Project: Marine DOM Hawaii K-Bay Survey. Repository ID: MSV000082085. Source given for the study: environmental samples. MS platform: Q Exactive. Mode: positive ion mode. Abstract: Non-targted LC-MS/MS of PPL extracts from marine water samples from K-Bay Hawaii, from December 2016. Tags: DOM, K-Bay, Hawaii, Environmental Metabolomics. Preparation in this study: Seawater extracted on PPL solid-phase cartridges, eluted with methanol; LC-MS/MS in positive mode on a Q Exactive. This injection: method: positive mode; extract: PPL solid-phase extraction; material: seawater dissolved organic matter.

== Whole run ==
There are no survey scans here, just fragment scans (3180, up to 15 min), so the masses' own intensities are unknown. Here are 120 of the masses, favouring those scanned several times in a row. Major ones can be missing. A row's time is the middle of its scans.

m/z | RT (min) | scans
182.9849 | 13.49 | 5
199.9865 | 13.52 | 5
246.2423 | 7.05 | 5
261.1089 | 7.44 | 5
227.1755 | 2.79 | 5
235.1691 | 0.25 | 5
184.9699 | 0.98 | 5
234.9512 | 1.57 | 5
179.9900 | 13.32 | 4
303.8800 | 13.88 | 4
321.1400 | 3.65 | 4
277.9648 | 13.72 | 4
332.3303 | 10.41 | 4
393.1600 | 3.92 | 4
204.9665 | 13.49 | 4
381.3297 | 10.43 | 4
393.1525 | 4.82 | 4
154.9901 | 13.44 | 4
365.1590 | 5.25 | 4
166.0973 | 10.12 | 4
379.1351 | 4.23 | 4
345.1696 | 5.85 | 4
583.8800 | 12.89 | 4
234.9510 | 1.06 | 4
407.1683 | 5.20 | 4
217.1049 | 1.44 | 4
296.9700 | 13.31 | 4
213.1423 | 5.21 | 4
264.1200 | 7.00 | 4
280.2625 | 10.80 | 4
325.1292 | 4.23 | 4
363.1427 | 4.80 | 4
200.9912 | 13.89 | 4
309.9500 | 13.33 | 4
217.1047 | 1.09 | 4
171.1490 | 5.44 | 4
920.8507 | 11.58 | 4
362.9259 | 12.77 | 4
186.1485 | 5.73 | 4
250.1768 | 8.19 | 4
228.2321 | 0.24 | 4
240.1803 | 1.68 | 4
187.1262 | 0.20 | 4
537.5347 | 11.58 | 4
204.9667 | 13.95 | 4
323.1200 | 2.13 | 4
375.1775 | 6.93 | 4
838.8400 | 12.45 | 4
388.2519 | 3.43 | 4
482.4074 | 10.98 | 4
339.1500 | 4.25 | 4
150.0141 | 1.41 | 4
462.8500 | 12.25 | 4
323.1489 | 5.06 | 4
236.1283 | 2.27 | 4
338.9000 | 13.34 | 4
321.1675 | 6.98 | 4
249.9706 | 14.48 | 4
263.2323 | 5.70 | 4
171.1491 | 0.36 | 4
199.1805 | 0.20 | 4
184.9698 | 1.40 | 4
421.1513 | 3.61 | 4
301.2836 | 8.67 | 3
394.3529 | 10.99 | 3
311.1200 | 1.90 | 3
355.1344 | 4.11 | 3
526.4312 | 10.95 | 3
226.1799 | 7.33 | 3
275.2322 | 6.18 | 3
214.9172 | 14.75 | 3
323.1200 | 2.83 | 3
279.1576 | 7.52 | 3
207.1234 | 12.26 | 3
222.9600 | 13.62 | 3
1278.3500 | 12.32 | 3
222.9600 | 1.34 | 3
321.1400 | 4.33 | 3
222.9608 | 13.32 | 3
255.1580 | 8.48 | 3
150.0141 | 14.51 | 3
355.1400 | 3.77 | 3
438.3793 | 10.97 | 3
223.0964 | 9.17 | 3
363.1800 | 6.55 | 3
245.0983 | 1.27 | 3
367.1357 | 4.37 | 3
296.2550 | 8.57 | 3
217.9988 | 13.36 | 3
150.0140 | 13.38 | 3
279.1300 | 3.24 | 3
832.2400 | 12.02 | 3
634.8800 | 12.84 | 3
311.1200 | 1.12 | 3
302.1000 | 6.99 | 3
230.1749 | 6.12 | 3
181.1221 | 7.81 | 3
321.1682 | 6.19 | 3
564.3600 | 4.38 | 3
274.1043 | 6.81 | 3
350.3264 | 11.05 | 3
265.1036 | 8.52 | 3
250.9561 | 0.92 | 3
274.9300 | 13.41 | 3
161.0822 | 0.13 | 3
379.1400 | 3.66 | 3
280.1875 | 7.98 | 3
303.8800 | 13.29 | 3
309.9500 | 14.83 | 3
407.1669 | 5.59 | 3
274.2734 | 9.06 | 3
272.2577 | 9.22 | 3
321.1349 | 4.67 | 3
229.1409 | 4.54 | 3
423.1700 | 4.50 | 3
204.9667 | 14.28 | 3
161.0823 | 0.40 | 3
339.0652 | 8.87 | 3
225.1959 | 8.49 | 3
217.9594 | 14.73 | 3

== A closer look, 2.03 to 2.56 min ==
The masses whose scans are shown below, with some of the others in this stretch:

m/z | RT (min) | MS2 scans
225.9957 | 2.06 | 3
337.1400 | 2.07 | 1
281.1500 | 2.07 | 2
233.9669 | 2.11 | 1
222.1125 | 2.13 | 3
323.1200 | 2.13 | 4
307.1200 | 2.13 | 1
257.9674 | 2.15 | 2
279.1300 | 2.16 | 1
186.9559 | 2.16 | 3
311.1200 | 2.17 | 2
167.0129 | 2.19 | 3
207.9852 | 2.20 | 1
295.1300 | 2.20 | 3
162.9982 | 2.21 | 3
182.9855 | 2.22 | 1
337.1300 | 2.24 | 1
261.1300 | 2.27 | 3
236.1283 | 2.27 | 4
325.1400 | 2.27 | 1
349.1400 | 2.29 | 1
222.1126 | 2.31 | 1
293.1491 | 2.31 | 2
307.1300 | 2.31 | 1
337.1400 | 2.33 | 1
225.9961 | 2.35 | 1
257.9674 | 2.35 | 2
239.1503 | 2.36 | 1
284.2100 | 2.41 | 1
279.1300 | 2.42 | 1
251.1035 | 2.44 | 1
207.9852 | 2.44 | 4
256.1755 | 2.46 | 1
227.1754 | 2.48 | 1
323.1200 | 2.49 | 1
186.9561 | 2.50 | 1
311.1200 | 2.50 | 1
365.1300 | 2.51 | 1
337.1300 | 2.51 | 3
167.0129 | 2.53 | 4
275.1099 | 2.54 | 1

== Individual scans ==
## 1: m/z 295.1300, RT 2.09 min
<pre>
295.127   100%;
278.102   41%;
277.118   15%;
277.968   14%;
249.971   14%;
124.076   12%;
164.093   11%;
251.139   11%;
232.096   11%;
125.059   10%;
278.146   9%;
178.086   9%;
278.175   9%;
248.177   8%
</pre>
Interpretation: Low-mass fragments fit 124.076 C7H10NO+.

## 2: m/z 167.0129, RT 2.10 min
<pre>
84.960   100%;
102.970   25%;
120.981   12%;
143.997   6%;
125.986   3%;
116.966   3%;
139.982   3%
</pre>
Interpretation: Reads as inorganic or metal-containing ion. Confidence 0.80.

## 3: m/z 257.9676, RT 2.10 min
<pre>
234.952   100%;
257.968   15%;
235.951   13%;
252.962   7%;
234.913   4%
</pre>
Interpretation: Reads as inorganic or metal-containing ion. A better scan would help confirm this. Confidence 0.78.

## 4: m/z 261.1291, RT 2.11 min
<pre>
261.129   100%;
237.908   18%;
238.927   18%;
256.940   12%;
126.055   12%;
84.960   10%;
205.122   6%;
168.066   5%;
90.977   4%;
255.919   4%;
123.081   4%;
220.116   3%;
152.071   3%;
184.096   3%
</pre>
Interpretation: Best ion formula, uncertain: C10H22NaO6+. Another ion of the same compound would help confirm this.

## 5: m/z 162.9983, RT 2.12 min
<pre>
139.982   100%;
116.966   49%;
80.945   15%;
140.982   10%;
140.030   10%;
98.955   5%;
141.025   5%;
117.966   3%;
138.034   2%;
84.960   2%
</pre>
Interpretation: Reads as inorganic or metal-containing ion. Confidence 0.80.

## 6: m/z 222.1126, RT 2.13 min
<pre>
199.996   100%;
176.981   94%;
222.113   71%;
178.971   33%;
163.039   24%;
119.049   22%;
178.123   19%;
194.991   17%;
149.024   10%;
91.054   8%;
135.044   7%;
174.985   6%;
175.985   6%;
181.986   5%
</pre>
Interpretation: Ion formula C12H16NO3+; adduct and structure open. A better scan would help confirm this. Some main peaks are unassigned, so the spectrum may be mixed.

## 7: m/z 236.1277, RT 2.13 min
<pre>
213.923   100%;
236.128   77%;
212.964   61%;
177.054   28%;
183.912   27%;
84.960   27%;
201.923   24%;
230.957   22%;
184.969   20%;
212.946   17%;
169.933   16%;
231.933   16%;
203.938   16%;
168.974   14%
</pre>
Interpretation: Best ion formula, uncertain: C13H18NO3+. The call may need more than this one scan. Some main peaks are unassigned, so the spectrum may be mixed.

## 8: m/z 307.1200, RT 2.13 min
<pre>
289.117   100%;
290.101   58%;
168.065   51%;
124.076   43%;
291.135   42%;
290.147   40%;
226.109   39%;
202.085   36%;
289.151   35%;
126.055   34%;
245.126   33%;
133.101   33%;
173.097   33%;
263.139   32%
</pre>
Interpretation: Low-mass fragments fit 133.101 C10H13+, 126.055 C6H8NO2+, 124.076 C7H10NO+.

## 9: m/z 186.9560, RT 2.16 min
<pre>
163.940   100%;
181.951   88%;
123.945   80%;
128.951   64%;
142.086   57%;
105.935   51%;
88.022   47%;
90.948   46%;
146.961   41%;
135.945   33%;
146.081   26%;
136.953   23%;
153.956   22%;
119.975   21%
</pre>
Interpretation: Reads as inorganic or metal-containing ion. Confidence 0.80.

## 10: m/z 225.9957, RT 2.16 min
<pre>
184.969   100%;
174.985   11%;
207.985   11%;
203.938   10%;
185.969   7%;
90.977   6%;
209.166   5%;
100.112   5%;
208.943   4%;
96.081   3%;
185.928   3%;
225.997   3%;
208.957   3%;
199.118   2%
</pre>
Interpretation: Reads as inorganic or metal-containing ion. Confidence 0.80.

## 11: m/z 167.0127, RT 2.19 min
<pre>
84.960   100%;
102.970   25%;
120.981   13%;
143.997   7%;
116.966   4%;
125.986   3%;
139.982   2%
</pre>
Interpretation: Reads as inorganic or metal-containing ion. Confidence 0.80.

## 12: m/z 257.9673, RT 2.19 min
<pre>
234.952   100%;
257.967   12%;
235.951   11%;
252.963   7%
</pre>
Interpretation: Reads as inorganic or metal-containing ion. A better scan would help confirm this. Confidence 0.78.

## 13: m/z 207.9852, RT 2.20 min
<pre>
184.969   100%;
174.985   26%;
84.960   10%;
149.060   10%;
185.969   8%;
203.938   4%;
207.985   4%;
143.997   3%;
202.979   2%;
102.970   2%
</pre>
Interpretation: Reads as inorganic or metal-containing ion. Confidence 0.80.

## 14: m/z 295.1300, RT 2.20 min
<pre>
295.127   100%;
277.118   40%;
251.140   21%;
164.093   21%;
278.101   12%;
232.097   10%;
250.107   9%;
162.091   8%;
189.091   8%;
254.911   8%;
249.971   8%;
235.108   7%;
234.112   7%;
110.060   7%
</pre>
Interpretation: Neutral losses: CO2 to 251.140. Low-mass fragments fit 110.060 C6H8NO+.

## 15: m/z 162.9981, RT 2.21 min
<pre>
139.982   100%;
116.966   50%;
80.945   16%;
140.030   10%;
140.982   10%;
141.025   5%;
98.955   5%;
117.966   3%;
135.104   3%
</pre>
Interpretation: Reads as inorganic or metal-containing ion. Confidence 0.80.

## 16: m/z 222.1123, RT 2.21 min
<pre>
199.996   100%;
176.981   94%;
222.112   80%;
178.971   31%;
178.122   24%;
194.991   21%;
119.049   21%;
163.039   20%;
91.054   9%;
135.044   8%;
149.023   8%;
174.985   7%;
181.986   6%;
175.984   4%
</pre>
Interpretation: Ion formula C12H16NO3+; adduct and structure open. A better scan would help confirm this. Some main peaks are unassigned, so the spectrum may be mixed.

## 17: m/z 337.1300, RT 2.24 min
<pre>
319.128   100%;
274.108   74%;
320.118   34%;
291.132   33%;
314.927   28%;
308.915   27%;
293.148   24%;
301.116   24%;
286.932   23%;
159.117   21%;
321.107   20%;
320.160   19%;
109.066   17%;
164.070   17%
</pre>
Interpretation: Low-mass fragments fit 159.117 C12H15+, 109.066 C7H9O+.

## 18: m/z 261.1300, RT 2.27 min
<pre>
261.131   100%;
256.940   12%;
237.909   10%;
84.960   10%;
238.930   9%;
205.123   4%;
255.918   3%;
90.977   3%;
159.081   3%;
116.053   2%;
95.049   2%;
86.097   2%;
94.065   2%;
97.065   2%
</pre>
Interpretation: Reads as inorganic or metal-containing ion. Confidence 0.80.

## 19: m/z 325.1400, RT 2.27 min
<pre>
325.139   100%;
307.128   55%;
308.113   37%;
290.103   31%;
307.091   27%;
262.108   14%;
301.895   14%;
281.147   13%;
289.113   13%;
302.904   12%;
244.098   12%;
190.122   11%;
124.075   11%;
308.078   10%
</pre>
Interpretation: Best ion formula, uncertain: C15H21N2O6+. A better scan would help confirm this. Confidence 0.86.
Peaks: 124.075: C7H10NO+; 262.108: C14H16NO4+ (CH5NO2 lost); 290.103: C15H16NO5+ (H2O + NH3 lost); 307.128: C15H19N2O5+ (H2O lost); 308.113: C15H18NO6+ (NH3 lost); 325.139: C15H21N2O6+ (precursor)

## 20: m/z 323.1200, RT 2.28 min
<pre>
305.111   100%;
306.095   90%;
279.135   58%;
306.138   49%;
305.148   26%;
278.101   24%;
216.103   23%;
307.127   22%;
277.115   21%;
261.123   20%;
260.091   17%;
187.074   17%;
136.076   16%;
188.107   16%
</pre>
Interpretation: Neutral losses: NH3 to 306.095, CH2O2 to 277.115. Low-mass fragments fit 136.076 C8H10NO+. Possible markers: 136.076 (tyrosine immonium).

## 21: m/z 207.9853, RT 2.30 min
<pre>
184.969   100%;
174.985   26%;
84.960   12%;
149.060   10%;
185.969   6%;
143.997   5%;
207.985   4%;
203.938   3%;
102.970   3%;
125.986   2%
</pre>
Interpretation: Reads as inorganic or metal-containing ion. Confidence 0.80.

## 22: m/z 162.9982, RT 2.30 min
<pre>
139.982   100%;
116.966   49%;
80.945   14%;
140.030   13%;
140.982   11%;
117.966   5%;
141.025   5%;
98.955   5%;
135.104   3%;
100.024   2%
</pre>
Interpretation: Reads as inorganic or metal-containing ion. Confidence 0.80.

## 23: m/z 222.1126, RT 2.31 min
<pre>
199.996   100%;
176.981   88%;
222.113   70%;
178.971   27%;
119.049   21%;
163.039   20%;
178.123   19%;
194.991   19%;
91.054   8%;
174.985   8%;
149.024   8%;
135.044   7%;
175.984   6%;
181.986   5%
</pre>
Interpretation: Ion formula C12H16NO3+; adduct and structure open. A better scan would help confirm this. Some main peaks are unassigned, so the spectrum may be mixed.

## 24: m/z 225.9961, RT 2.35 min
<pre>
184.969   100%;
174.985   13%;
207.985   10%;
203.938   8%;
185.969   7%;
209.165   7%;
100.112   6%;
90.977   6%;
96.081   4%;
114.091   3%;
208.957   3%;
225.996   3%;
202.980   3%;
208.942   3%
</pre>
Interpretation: Reads as inorganic or metal-containing ion. Confidence 0.80.

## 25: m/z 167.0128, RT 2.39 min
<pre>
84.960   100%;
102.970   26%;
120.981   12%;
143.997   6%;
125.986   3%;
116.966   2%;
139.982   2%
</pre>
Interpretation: Reads as inorganic or metal-containing ion. Confidence 0.80.

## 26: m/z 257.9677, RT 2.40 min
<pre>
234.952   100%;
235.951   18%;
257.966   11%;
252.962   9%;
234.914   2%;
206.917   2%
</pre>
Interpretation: Reads as inorganic or metal-containing ion. A better scan would help confirm this. Confidence 0.78.

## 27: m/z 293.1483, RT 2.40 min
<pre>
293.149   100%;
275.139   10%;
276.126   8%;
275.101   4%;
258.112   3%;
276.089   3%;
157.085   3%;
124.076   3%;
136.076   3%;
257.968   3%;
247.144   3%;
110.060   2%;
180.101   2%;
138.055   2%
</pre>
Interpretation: C15H21N2O4+; most likely C15H20N2O4 as [M+H]+. No structure assigned. A better scan would help confirm this. Confidence 0.72.
Structure candidates for C15H20N2O4 [M+H]+, most likely first: Epiderstatin, CC1CC(C)C(O)=NC1=CC(=O)CC1CC(=O)N=C(O)C1 16%; Bripiodionen, CC(C)C1OC(=C2C(=O)C(CC(N)=O)N=C2O)C=CC1C 9%; CC1CC(C)C(O)=C(C(=N)CC2CC(=O)NC(=O)C2)C1=O 5%; none of these 70%
Peaks: 110.060: C6H8NO+; 124.076: C7H10NO+; 136.076: C8H10NO+; 138.055: C7H8NO2+; 157.085: C8H13O3+; 180.101: C10H14NO2+; 247.144: C14H19N2O2+ (CH2O2 lost); 258.112: C15H16NO3+ (H2O + NH3 lost); 275.139: C15H19N2O3+ (H2O lost); 293.149: C15H21N2O4+ (precursor)

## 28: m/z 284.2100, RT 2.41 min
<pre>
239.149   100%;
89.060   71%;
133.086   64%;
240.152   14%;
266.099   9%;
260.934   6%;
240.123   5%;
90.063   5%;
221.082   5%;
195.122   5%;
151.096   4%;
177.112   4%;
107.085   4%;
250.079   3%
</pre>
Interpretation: No confident match or formula.

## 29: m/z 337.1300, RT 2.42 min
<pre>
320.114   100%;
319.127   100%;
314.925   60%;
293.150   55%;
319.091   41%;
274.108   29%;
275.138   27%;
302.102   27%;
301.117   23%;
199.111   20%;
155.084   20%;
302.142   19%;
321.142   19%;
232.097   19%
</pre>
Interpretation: Not annotated.

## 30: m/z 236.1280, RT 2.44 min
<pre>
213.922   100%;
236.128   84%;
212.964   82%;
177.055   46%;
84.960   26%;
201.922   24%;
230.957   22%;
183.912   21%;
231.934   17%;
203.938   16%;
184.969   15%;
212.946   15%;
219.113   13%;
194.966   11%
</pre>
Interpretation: Best ion formula, uncertain: C13H18NO3+. The call may need more than this one scan. Some main peaks are unassigned, so the spectrum may be mixed.

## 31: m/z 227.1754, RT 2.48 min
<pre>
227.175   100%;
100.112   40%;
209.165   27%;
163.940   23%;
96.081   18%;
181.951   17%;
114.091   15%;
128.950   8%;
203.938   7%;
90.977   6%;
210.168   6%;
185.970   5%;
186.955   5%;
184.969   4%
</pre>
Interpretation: Best ion formula, uncertain: C12H23N2O2+. A better scan would help confirm this. Confidence 0.79.
Peaks: 96.081: C6H10N+; 100.112: C6H14N+; 114.091: C6H12NO+; 209.165: C12H21N2O+ (H2O lost); 227.175: C12H23N2O2+ (precursor)

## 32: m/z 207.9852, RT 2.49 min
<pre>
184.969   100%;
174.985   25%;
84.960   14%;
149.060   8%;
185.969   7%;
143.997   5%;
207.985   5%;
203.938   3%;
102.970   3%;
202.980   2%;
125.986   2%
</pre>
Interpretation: Reads as inorganic or metal-containing ion. Confidence 0.80.

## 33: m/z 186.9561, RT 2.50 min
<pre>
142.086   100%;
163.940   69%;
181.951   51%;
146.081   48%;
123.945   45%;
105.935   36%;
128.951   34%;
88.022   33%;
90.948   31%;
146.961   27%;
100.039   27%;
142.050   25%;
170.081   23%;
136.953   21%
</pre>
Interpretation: Reads as inorganic or metal-containing ion. Confidence 0.80.

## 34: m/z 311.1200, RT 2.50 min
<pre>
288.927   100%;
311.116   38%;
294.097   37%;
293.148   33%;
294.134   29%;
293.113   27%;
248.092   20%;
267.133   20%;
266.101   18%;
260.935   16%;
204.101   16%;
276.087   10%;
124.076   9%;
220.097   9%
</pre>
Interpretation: Low-mass fragments fit 124.076 C7H10NO+.

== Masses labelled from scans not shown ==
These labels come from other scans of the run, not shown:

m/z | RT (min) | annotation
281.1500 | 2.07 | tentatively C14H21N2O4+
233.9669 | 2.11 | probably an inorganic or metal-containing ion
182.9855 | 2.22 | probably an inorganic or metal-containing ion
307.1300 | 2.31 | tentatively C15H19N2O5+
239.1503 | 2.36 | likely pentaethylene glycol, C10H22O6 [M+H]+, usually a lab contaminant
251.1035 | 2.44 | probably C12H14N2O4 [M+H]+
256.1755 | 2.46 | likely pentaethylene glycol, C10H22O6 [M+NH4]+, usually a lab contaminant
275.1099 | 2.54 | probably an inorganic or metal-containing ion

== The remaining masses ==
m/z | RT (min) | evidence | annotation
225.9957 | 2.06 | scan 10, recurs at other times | probably an inorganic or metal-containing ion (perhaps background, or a peak's tail)
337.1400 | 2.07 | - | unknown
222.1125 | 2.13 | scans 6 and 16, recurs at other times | probably C12H16NO3+ (the spectrum may be mixed) (perhaps background, or a peak's tail)
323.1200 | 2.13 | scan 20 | unknown
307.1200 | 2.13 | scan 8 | unknown
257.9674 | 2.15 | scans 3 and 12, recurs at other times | probably an inorganic or metal-containing ion (perhaps background, or a peak's tail)
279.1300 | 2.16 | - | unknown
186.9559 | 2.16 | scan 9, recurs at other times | probably an inorganic or metal-containing ion (perhaps background, or a peak's tail)
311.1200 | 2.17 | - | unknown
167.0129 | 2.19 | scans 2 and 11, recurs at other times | probably an inorganic or metal-containing ion (perhaps background, or a peak's tail)
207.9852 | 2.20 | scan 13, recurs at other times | probably an inorganic or metal-containing ion (perhaps background, or a peak's tail)
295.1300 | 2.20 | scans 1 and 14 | unknown
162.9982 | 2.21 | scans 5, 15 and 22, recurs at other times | probably an inorganic or metal-containing ion (perhaps background, or a peak's tail)
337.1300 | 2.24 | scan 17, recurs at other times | unknown (perhaps background, or a peak's tail)
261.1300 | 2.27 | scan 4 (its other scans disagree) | tentatively C10H22NaO6+
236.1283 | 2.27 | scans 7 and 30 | tentatively C13H18NO3+ (the spectrum may be mixed)
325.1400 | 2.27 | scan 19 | tentatively C15H21N2O6+
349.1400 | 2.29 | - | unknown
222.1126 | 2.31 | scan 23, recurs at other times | probably C12H16NO3+ (the spectrum may be mixed) (perhaps background, or a peak's tail)
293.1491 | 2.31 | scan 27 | probably C15H20N2O4 [M+H]+
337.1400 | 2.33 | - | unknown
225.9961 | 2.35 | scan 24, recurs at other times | probably an inorganic or metal-containing ion (perhaps background, or a peak's tail)
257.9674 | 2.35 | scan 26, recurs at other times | probably an inorganic or metal-containing ion (perhaps background, or a peak's tail)
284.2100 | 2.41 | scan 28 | unknown
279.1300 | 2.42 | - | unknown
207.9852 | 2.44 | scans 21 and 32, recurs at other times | probably an inorganic or metal-containing ion (perhaps background, or a peak's tail)
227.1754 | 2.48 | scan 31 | tentatively C12H23N2O2+
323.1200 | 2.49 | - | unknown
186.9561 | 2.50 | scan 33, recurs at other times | probably an inorganic or metal-containing ion (perhaps background, or a peak's tail)
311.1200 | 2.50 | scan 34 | unknown
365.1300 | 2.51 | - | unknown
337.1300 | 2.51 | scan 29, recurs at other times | unknown (perhaps background, or a peak's tail)
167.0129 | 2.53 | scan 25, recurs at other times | probably an inorganic or metal-containing ion (perhaps background, or a peak's tail)